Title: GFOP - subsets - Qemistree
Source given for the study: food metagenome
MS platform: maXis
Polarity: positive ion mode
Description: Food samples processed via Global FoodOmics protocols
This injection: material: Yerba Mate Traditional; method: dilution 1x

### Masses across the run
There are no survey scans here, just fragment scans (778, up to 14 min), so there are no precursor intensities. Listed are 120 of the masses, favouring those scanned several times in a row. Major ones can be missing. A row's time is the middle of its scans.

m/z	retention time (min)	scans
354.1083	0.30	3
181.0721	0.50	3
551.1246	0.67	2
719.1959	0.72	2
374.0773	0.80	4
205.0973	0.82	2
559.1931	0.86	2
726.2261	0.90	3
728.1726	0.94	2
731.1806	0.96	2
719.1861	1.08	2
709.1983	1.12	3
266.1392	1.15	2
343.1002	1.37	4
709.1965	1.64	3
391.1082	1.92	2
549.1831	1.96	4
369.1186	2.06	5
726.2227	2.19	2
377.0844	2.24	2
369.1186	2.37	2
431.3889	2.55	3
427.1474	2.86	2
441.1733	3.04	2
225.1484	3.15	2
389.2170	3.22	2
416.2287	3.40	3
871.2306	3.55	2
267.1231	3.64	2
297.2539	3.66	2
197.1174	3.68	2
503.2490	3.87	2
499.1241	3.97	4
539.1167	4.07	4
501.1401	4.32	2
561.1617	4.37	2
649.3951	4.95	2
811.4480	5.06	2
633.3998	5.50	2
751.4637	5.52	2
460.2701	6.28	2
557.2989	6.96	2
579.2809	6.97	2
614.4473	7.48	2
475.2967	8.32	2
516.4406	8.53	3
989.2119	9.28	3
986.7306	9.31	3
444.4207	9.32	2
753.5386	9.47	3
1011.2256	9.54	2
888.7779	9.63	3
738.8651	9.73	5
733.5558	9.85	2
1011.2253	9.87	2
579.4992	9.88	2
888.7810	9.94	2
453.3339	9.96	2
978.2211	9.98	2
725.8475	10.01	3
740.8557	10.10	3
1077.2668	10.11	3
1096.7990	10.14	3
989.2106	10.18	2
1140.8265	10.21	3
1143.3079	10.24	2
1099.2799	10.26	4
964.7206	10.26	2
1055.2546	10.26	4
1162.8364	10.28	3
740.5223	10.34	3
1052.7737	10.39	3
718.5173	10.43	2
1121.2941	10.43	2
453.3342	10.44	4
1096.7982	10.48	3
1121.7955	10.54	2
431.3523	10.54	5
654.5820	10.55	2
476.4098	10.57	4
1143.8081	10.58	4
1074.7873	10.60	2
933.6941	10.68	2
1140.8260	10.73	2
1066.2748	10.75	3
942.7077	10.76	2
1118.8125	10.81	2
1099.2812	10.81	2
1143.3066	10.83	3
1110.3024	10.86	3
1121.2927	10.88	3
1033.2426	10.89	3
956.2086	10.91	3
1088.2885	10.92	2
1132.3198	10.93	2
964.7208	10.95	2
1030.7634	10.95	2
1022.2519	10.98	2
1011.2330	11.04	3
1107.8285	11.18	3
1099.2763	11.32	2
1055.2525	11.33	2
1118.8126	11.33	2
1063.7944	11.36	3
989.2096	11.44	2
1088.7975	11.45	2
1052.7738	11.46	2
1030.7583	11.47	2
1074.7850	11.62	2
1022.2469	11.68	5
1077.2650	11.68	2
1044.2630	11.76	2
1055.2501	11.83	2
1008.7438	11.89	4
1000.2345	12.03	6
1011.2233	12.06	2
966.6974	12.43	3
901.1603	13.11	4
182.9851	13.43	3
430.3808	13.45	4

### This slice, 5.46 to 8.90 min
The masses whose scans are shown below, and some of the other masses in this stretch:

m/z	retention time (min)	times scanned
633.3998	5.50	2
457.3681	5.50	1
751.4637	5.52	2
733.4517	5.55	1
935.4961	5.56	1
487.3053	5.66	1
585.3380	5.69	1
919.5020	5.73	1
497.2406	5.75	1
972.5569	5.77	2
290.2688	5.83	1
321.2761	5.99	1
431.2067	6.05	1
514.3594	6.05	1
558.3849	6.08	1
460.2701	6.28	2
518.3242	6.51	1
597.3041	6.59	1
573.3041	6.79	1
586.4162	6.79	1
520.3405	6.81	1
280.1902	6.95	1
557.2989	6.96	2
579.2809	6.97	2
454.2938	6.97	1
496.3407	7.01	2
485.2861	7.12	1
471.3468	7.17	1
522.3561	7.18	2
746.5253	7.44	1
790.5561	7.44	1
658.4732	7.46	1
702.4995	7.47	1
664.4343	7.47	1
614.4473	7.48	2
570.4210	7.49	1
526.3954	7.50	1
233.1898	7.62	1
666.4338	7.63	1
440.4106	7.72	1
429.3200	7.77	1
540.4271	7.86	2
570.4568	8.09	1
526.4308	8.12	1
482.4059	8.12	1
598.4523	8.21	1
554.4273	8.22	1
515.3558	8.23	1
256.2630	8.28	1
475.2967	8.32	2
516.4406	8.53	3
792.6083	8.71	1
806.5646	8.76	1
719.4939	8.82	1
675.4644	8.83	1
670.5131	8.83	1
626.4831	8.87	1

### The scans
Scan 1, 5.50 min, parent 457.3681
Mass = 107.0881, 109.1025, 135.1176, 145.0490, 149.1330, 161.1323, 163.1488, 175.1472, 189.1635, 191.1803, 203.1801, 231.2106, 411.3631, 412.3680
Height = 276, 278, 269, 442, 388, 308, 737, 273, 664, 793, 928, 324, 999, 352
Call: Formula candidates: C30H49O3+, score 0.96. Assuming C30H49O3+: fragment formulas: 411.3631 C29H47O+, 231.2106 C17H27+, 203.1801 C15H23+, 191.1803 C14H23+, 189.1635 C14H21+, 163.1488 C12H19+, 161.1323 C12H17+, 149.1330 C11H17+, 135.1176 C10H15+. Losses from the precursor: CH2O2 to 411.3631.

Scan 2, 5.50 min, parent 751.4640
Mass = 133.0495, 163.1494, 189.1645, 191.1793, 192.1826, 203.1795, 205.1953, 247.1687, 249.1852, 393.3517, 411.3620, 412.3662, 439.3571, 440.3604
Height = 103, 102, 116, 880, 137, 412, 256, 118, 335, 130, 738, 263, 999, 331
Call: Ion C41H67O12+, likely [M+H]+ of C41H66O12; structure open. Estimated probability 0.88. Class: Prenol lipids.
Possible structures for C41H66O12 [M+H]+ (probability): Saponin PE, CC1(C)CCC2(C(=O)O)CCC3(C)C(=CCC4C5(C)CCC(OC6OCC(O)C(O)C6OC6OC(CO)C(O)C(O)C6O)C(C)(C)C5CCC43C)C2C1, p=0.15; CC1(C)CCC2(C(=O)OC3OC(COC4OCC(O)C(O)C4O)C(O)C(O)C3O)CCC3(C)C(=CCC4C5(C)CCC(O)C(C)(C)C5CCC43C)C2C1, p=0.04; CC1(C)CCC2(C(=O)O)CCC3(C)C(=CCC4C5(C)CCC(OC6OC(COC7OC(CO)C(O)C7O)C(O)C(O)C6O)C(C)(C)C5CCC43C)C2C1, p=0.03; Oleanolic acid 3-[glucosyl-(1->4)-xyloside], CC1(C)CCC2(C(=O)O)CCC3(C)C(=CCC4C5(C)CCC(OC6OCC(OC7OC(CO)C(O)C(O)C7O)C(O)C6O)C(C)(C)C5CCC43C)C2C1, p=0.03; other, p=0.75
Annotated peaks: 133.0495 C5H9O4+; 189.1645 C14H21+; 191.1793 C14H23+; 203.1795 C15H23+; 205.1953 C15H25+; 247.1687 C16H23O2+; 249.1852 C16H25O2+; 393.3517 C29H45+; 411.3620 C29H47O+; 439.3571 C30H47O2+

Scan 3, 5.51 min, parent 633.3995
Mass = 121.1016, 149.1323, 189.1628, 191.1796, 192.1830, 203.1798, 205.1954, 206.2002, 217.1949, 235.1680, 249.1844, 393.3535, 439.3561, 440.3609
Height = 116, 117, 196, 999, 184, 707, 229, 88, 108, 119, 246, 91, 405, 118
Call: Likely Calenduloside E, CC1(C)CCC2(C(=O)O)CCC3(C)C(=CCC4C5(C)CCC(OC6OC(C(=O)O)C(O)C(O)C6O)C(C)(C)C5CCC43C)C2C1 or a close isomer (C36H56O9, [M+H]+). Estimated probability 0.79. Class: Prenol lipids.
Annotated peaks: 121.1016 C9H13+; 149.1323 C11H17+; 191.1796 C14H23+; 203.1798 C15H23+; 205.1954 C15H25+; 217.1949 C16H25+; 249.1844 C16H25O2+; 393.3535 C29H45+; 439.3561 C30H47O2+ (C6H10O7 lost)

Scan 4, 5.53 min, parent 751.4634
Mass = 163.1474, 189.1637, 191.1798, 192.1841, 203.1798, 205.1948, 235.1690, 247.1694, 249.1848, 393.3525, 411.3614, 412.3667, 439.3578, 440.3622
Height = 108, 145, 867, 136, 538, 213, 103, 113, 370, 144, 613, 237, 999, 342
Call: Ion C41H67O12+, likely [M+H]+ of C41H66O12; structure open. Estimated probability 0.88. Class: Prenol lipids.
Possible structures for C41H66O12 [M+H]+ (probability): Saponin PE, CC1(C)CCC2(C(=O)O)CCC3(C)C(=CCC4C5(C)CCC(OC6OCC(O)C(O)C6OC6OC(CO)C(O)C(O)C6O)C(C)(C)C5CCC43C)C2C1, p=0.15; CC1(C)CCC2(C(=O)OC3OC(COC4OCC(O)C(O)C4O)C(O)C(O)C3O)CCC3(C)C(=CCC4C5(C)CCC(O)C(C)(C)C5CCC43C)C2C1, p=0.04; CC1(C)CCC2(C(=O)O)CCC3(C)C(=CCC4C5(C)CCC(OC6OC(COC7OC(CO)C(O)C7O)C(O)C(O)C6O)C(C)(C)C5CCC43C)C2C1, p=0.03; Oleanolic acid 3-[glucosyl-(1->4)-xyloside], CC1(C)CCC2(C(=O)O)CCC3(C)C(=CCC4C5(C)CCC(OC6OCC(OC7OC(CO)C(O)C(O)C7O)C(O)C6O)C(C)(C)C5CCC43C)C2C1, p=0.03; other, p=0.75
Annotated peaks: 163.1474 C12H19+; 189.1637 C14H21+; 191.1798 C14H23+; 203.1798 C15H23+; 205.1948 C15H25+; 235.1690 C15H23O2+; 247.1694 C16H23O2+; 249.1848 C16H25O2+; 393.3525 C29H45+; 411.3614 C29H47O+; 439.3578 C30H47O2+

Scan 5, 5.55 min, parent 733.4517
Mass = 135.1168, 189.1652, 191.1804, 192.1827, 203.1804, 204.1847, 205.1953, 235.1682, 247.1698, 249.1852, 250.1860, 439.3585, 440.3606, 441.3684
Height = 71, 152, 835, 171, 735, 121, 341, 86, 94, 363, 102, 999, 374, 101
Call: Comes out with scan 2, and together they fit one molecule, C41H66O12, as [M+H]+ there and [M+H-H2O]+ here. The ion is then C41H65O11+.
Possible structures for C41H66O12 [M+H-H2O]+ (probability): Saponin PE, CC1(C)CCC2(C(=O)O)CCC3(C)C(=CCC4C5(C)CCC(OC6OCC(O)C(O)C6OC6OC(CO)C(O)C(O)C6O)C(C)(C)C5CCC43C)C2C1, p=0.08; Oleanolic acid 3-[glucosyl-(1->4)-xyloside], CC1(C)CCC2(C(=O)O)CCC3(C)C(=CCC4C5(C)CCC(OC6OCC(OC7OC(CO)C(O)C(O)C7O)C(O)C6O)C(C)(C)C5CCC43C)C2C1, p=0.03; CC1(C)CCC2(C(=O)OC3OC(CO)C(O)C(O)C3O)CCC3(C)C(=CCC4C5(C)CCC(OC6OCC(O)C(O)C6O)C(C)(C)C5CCC43C)C2C1, p=0.03; other, p=0.86
Annotated peaks: 135.1168 C10H15+; 191.1804 C14H23+; 203.1804 C15H23+; 205.1953 C15H25+; 247.1698 C16H23O2+; 249.1852 C16H25O2+; 439.3585 C30H47O2+

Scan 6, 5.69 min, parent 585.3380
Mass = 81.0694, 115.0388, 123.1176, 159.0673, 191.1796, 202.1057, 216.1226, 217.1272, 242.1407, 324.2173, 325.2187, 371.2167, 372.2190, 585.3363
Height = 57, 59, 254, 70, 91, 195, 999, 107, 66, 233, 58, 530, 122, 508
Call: Small ions: 115.0388 C5H7O3+, 81.0694 C6H9+.

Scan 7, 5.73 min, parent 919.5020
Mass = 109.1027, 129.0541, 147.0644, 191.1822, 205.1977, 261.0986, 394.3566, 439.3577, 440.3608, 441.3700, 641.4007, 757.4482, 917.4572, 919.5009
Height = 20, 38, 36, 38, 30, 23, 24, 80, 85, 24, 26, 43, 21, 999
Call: Ion C47H76NaO16+, likely [M+Na]+ of C47H76O16; structure open. Estimated probability 0.73.
Possible structures for C47H76O16 [M+Na]+ (probability): CC1OC(OC2C(OC3CCC4(C)C(CCC5(C)C4CC=C4C6CC(C)(C)CCC6(C(=O)O)CCC45C)C3(C)C)OCC(O)C2O)C(O)C(O)C1OC1OC(CO)C(O)C(O)C1O, p=0.07; CC1OC(OC2C(CO)OC(OC3CCC4(C)C(CCC5(C)C4CC=C4C6CC(C)(C)CCC6(C(=O)O)CCC45C)C3(C)C)C(O)C2O)C(OC2OCC(O)C(O)C2O)C(O)C1O, p=0.06; CC1OC(OC2CCC3(C)C(CCC4(C)C3CC=C3C5CC(C)(C)CCC5(C(=O)OC5OC(CO)C(O)C(O)C5O)CCC34C)C2(C)C)C(O)C(O)C1OC1OCC(O)C(O)C1O, p=0.05; CC1OC(OC2CCC3(C)C(CCC4(C)C3CC=C3C5CC(C)(C)CCC5(C(=O)OC5OC(CO)C(O)C(O)C5O)CCC34C)C2(C)C)C(OC2OC(CO)C(O)C2O)C(O)C1O (in silico), p=0.03; other, p=0.79
Annotated peaks: 129.0541 C6H9O3+; 147.0644 C6H11O4+; 439.3577 C30H47O2+; 441.3700 C28H50NaO2+; 757.4482 C41H66NaO11+ (C6H10O5 lost); 919.5009 precursor

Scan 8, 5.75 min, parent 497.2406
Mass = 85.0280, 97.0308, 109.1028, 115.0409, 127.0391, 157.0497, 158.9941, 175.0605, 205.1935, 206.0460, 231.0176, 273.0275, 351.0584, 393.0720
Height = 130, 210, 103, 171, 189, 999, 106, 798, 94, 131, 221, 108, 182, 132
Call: Small ions: 157.0497 C7H9O4+, 127.0391 C6H7O3+, 85.0280 C4H5O2+.

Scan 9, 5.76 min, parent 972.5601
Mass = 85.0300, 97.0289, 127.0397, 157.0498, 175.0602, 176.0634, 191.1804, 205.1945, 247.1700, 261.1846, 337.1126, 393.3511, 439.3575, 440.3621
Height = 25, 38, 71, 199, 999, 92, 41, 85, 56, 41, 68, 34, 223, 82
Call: Small ions: 157.0498 C7H9O4+, 127.0397 C6H7O3+.

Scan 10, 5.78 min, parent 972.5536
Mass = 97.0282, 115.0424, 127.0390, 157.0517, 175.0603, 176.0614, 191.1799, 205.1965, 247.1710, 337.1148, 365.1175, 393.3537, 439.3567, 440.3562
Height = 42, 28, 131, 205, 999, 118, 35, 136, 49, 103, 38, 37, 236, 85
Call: Composition C49H82NO18+; not identified further. Estimated probability 0.97. Class: Prenol lipids.
Annotated peaks: 97.0282 C5H5O2+; 127.0390 C6H7O3+; 157.0517 C10H7NO+•; 175.0603 C7H11O5+; 439.3567 C30H47O2+

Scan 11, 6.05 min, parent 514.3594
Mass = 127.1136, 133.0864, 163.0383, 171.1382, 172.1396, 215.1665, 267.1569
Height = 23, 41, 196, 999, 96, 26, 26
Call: Tentatively CCCCCCCC(=O)OCCOCCOCCOCCOCCOCCOCCOCCO (C24H48O10, [M+NH4]+). Estimated probability 0.67.
Possible structures for C24H48O10 [M+NH4]+ (probability): CCCCCCCC(=O)OCCOCCOCCOCCOCCOCCOCCOCCO, p=0.67; other, p=0.33
Annotated peaks: 133.0864 C6H13O3+; 163.0383 C9H7O3+; 171.1382 C10H19O2+

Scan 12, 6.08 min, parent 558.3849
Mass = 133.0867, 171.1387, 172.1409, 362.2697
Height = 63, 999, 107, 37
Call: Tentative composition C26H56NO11+. Estimated probability 0.84. Class: Fatty Acyls.
Possible structures for C26H52O11 [M+NH4]+ (probability): CCCCCCCC(=O)OCCOCCOCCOCCOCCOCCOCCOCCOCCO, p=0.22; CCCCC(CC)C(=O)OCCOCCOCCOCCOCCOCCOCCOCCOCCO, p=0.05; other, p=0.73
Annotated peaks: 133.0867 C6H13O3+; 171.1387 C10H19O2+

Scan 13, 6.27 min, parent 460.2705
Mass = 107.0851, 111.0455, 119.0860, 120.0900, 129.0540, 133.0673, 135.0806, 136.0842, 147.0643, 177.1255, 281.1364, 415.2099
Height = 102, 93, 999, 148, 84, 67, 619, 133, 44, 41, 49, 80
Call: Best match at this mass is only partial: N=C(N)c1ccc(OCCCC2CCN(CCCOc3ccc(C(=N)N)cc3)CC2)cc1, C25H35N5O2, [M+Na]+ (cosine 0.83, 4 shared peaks). Small ions: 135.0806 C9H11O+, 119.0860 C9H11+, 107.0851 C8H11+.

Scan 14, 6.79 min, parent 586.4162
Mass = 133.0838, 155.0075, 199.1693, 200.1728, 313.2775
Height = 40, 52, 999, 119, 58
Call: Likely CCCCCCCCCC(=O)OCCOCCOCCOCCOCCOCCOCCOCCOCCO (C28H56O11, [M+NH4]+). Estimated probability 0.70. Class: Fatty Acyls.
Possible structures for C28H56O11 [M+NH4]+ (probability): CCCCCCCCCC(=O)OCCOCCOCCOCCOCCOCCOCCOCCOCCO, p=0.70; other, p=0.30
Annotated peaks: 199.1693 C12H23O2+

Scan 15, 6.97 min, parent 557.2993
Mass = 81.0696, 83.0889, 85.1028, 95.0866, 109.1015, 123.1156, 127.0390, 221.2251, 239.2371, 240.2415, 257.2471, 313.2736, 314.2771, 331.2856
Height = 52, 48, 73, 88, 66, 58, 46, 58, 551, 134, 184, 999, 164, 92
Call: A weak lead: SQMG 16:0, C25H48O11S, [M+H]+. This ion alone may not settle the call. Estimated probability 0.70.
Annotated peaks: 81.0696 C6H9+; 95.0866 C7H11+; 109.1015 C8H13+; 127.0390 C6H7O3+; 239.2371 C16H31O+; 257.2471 C16H33O2+; 313.2736 C19H37O3+; 331.2856 C19H39O4+

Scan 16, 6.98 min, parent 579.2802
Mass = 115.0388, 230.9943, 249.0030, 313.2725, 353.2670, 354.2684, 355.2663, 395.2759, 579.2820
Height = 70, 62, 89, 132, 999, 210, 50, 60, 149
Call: Comes out with scan 15, and together they fit one molecule, C25H48O11S, as [M+H]+ there and [M+Na]+ here. Likely the lipid SQMG 16:0 (C25H48O11S, [M+Na]+). Estimated probability 0.74.
Annotated peaks: 115.0388 C5H7O3+; 230.9943 C6H8NaO6S+; 353.2670 C19H38NaO4+; 355.2663 C21H39O2S+; 579.2820 precursor

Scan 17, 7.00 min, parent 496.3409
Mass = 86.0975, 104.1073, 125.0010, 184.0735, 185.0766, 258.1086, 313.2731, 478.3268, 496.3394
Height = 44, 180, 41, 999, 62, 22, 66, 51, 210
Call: lysophosphatidylcholine; LPC 16:0; C24H50NO7P; [M+H]+.
Annotated peaks: 86.0975 C5H12N+; 104.1073 C5H14NO+; 125.0010 C2H6O4P+; 184.0735 C5H15NO4P+; 313.2731 C19H37O3+ (C5H14NO4P lost); 496.3394 precursor

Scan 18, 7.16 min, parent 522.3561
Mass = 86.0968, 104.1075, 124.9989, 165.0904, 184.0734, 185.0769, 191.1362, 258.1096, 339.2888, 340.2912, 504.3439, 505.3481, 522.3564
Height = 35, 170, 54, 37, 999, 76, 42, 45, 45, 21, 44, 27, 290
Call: LPC 18:1, C26H52NO7P, [M+H]+; lysophosphatidylcholine by its class-specific fragments.
Annotated peaks: 104.1075 C5H14NO+; 184.0734 C5H15NO4P+; 258.1096 C8H21NO6P+; 339.2888 C21H39O3+ (C5H14NO4P lost); 504.3439 C26H51NO6P+ (H2O lost); 522.3564 precursor

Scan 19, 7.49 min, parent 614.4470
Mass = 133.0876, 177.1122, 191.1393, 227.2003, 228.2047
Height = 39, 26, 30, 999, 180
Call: Tentatively CCCCCCCCCCCC(=O)OCCOCCOCCOCCOCCOCCOCCOCCOCCO or a related isomer (C30H60O11, [M+NH4]+). Estimated probability 0.60. Class: Fatty Acyls.
Annotated peaks: 227.2003 C14H27O2+

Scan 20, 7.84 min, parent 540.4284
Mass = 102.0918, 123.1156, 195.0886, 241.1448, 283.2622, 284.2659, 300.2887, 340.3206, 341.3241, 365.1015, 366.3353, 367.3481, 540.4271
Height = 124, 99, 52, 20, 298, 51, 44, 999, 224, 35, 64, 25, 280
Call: Ion C31H58NO6+, likely [M+H]+ of C31H57NO6; structure open. Estimated probability 0.81. Class: Fatty Acyls.
Possible structures for C31H57NO6 [M+H]+ (probability): CCCCCCCCCCCCCCCC(=O)OCCN1C(C)(C)CC(OC(=O)CCC(=O)O)CC1(C)C (in silico), p=0.23; other, p=0.77
Annotated peaks: 102.0918 C5H12NO+; 340.3206 C21H42NO2+; 540.4271 precursor

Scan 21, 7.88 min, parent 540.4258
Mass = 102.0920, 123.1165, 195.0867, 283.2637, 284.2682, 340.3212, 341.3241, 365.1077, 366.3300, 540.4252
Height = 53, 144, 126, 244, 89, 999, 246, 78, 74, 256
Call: Ion C31H58NO6+, likely [M+H]+ of C31H57NO6; structure open. Estimated probability 0.81. Class: Fatty Acyls.
Possible structures for C31H57NO6 [M+H]+ (probability): CCCCCCCCCCCCCCCC(=O)OCCN1C(C)(C)CC(OC(=O)CCC(=O)O)CC1(C)C (in silico), p=0.23; other, p=0.77
Annotated peaks: 102.0920 C5H12NO+; 123.1165 C9H15+; 195.0867 C7H15O6+; 283.2637 C18H35O2+; 340.3212 C21H42NO2+; 540.4252 precursor

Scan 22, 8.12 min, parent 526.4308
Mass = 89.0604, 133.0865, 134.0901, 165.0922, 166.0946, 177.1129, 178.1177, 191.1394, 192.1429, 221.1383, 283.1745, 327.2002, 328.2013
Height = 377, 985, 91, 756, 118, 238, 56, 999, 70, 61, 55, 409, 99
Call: Ion C27H60NO8+, likely [M+NH4]+ of C27H56O8; structure open. Estimated probability 0.73. Class: Organooxygen compounds. This scan alone may not settle the call.
Possible structures for C27H56O8 [M+NH4]+ (probability): CCCCCCCCCCCCCOCCOCCOCCOCCOCCOCCOCCO, p=0.13; CC(C)CCCCCCCCCCOCCOCCOCCOCCOCCOCCOCCO, p=0.11; other, p=0.76
Annotated peaks: 165.0922 C10H13O2+; 283.1745 C12H27O7+

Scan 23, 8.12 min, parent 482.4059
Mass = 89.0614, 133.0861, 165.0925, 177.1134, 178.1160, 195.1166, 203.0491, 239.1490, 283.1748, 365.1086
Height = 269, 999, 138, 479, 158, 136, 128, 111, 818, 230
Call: Ion C25H56NO7+, likely [M+NH4]+ of C25H52O7; structure open. Estimated probability 0.86.
Possible structures for C25H52O7 [M+NH4]+ (probability): CCCCCCCCCCCCCOCCOCCOCCOCCOCCOCCO, p=0.24; CCCCCCCCCCCC(C)OCCOCCOCCOCCOCCOCCO (in silico), p=0.08; other, p=0.68
Annotated peaks: 239.1490 C10H23O6+; 283.1748 C12H27O7+ (C13H29N lost)

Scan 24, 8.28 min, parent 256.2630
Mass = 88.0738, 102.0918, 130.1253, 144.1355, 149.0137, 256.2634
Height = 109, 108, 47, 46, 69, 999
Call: Tentative composition C16H34NO+.

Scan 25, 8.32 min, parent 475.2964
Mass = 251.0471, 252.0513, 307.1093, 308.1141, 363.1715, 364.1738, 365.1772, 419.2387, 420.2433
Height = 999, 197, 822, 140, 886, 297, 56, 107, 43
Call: Ion C28H44O4P+, likely [M+H]+ of C28H43O4P; structure open. Estimated probability 0.90. Class: Organic phosphoric acids and derivatives.
Annotated peaks: 251.0471 C12H12O4P+; 307.1093 C16H20O4P+ (C12H24 lost); 363.1715 C20H28O4P+ (C8H16 lost)

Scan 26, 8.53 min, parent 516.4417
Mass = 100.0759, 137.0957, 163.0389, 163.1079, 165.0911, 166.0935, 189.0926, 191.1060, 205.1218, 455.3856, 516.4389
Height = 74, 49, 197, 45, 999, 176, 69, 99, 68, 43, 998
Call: Formula candidates: C33H58NO3+, score 0.72. The first would be C33H57NO3 as [M+H]+. Assuming C33H58NO3+: fragments: 205.1218 C13H17O2+, 191.1060 C12H15O2+, 165.0911 C10H13O2+, 163.0389 C9H7O3+, 137.0957 C9H13O+, 100.0759 C5H10NO+.

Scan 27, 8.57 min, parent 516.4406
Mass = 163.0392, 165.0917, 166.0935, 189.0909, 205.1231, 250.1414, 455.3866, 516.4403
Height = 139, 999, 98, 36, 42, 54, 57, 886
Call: Formula candidates: C33H58NO3+, score 0.56. The first would be C33H57NO3 as [M+H]+. Assuming C33H58NO3+: fragment formulas: 205.1231 C13H17O2+, 165.0917 C10H13O2+, 163.0392 C9H7O3+.

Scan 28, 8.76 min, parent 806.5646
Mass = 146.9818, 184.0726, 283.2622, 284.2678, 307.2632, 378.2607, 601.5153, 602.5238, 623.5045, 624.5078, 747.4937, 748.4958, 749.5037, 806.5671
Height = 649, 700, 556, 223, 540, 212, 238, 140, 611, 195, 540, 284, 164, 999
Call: Tentative composition C44H82NNaO8P+. Estimated probability 0.71. Class: Glycerophospholipids. This scan alone may not settle the call.
Annotated peaks: 146.9818 C2H5NaO4P+; 307.2632 C20H35O2+; 378.2607 C20H37NNaO4+; 601.5153 C37H70NaO4+; 623.5045 C41H67O4+; 747.4937 C41H73NaO8P+ (C3H9N lost); 806.5671 precursor

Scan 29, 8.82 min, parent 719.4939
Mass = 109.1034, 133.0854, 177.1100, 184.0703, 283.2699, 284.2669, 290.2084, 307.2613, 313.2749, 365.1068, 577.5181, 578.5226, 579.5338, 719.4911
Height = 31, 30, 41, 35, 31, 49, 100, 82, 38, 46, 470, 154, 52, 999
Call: Tentative composition C38H71O12+. This ion alone may not settle the call. Estimated probability 0.69.
Annotated peaks: 133.0854 C6H13O3+; 313.2749 C19H37O3+; 719.4911 precursor

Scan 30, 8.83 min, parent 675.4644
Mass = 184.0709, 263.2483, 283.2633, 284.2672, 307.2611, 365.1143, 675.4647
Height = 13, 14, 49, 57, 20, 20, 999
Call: Composition C34H68NaO11+; not identified further. This ion alone may not settle the call.

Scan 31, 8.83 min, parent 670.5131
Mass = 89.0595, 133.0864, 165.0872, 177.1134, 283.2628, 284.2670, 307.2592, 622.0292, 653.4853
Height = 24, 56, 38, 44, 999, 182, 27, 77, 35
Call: Likely CCCCCCCCCCCCCCCC(=O)OCCOCCOCCOCCOCCOCCOCCOCCOCCO or a close isomer (C34H68O11, [M+NH4]+). Estimated probability 0.71. Class: Fatty Acyls.
Annotated peaks: 133.0864 C6H13O3+; 283.2628 C18H35O2+

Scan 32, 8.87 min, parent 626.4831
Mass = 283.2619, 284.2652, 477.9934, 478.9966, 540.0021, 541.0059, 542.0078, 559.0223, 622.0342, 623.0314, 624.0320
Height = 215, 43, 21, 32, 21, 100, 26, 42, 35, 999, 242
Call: Composition C32H68NO10+; not identified further. Some main peaks are unassigned, so the spectrum may be mixed.

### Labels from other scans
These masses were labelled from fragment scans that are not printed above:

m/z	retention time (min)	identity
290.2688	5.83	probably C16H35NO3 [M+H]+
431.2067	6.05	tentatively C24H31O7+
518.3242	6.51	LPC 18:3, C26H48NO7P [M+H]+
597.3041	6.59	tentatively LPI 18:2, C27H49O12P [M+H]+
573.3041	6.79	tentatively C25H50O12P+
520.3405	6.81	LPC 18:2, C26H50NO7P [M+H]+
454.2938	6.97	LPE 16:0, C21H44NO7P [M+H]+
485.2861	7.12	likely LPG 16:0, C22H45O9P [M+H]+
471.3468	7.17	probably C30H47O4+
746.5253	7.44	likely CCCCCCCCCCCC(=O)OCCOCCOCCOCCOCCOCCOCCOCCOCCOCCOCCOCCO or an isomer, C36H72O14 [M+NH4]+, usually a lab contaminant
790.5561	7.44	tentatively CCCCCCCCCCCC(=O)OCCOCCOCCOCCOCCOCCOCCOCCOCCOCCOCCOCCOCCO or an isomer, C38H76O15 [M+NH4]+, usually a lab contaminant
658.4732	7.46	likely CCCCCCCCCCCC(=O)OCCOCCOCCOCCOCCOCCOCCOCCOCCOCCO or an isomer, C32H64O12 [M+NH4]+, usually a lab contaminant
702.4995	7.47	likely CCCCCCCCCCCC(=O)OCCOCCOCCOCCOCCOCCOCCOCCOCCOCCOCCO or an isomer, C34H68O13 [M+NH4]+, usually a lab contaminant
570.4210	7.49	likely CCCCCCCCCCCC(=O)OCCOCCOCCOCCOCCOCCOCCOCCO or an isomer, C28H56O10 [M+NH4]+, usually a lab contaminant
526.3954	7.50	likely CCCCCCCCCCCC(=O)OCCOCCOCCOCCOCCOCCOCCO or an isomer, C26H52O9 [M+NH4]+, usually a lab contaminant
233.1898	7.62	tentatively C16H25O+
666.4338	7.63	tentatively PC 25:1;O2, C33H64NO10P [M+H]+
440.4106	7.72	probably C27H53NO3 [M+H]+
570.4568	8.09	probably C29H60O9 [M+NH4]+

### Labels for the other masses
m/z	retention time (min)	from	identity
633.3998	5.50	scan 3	likely Calenduloside E or an isomer, C36H56O9 [M+H]+
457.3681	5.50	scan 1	unassigned
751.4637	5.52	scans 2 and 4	probably C41H66O12 [M+H]+
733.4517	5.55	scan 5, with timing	probably [M+H-H2O]+ of the molecule that gives 751.4637 (C41H66O12)
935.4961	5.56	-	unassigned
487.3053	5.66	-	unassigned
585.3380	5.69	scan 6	unassigned
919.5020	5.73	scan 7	probably C47H76O16 [M+Na]+
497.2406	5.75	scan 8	unassigned
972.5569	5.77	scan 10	C49H82NO18+
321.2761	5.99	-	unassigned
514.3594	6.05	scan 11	tentatively CCCCCCCC(=O)OCCOCCOCCOCCOCCOCCOCCOCCO, C24H48O10 [M+NH4]+, usually a lab contaminant
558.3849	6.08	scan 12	tentatively C26H56NO11+
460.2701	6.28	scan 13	unassigned
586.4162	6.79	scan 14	likely CCCCCCCCCC(=O)OCCOCCOCCOCCOCCOCCOCCOCCOCCO, C28H56O11 [M+NH4]+, usually a lab contaminant
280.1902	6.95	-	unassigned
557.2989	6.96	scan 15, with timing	probably [M+H]+ of the molecule that gives 579.2809 (likely SQMG 16:0)
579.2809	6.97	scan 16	likely SQMG 16:0, C25H48O11S [M+Na]+
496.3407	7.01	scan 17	LPC 16:0, C24H50NO7P [M+H]+
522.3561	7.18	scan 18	LPC 18:1, C26H52NO7P [M+H]+
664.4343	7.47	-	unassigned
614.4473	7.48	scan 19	tentatively CCCCCCCCCCCC(=O)OCCOCCOCCOCCOCCOCCOCCOCCOCCO or an isomer, C30H60O11 [M+NH4]+, usually a lab contaminant
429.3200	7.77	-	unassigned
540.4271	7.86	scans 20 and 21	probably C31H57NO6 [M+H]+
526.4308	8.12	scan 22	probably C27H56O8 [M+NH4]+
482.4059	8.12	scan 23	probably C25H52O7 [M+NH4]+
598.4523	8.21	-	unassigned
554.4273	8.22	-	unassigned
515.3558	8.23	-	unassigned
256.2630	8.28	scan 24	tentatively C16H34NO+
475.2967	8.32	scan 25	probably C28H43O4P [M+H]+
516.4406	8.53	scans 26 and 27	unassigned
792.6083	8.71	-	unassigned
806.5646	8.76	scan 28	tentatively C44H82NNaO8P+
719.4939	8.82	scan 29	tentatively C38H71O12+
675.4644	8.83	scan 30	probably C34H68NaO11+
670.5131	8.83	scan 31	likely CCCCCCCCCCCCCCCC(=O)OCCOCCOCCOCCOCCOCCOCCOCCOCCO or an isomer, C34H68O11 [M+NH4]+, usually a lab contaminant
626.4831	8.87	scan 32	probably C32H68NO10+ (the spectrum may be mixed)

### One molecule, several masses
- At 5.52 min, 2 masses probably come from one molecule, C41H66O12: 751.4637 [M+H]+ and 733.4517 [M+H-H2O]+.
- At 6.97 min, 2 masses probably come from one molecule, likely SQMG 16:0 (C25H48O11S): 579.2809 [M+Na]+ and 557.2989 [M+H]+.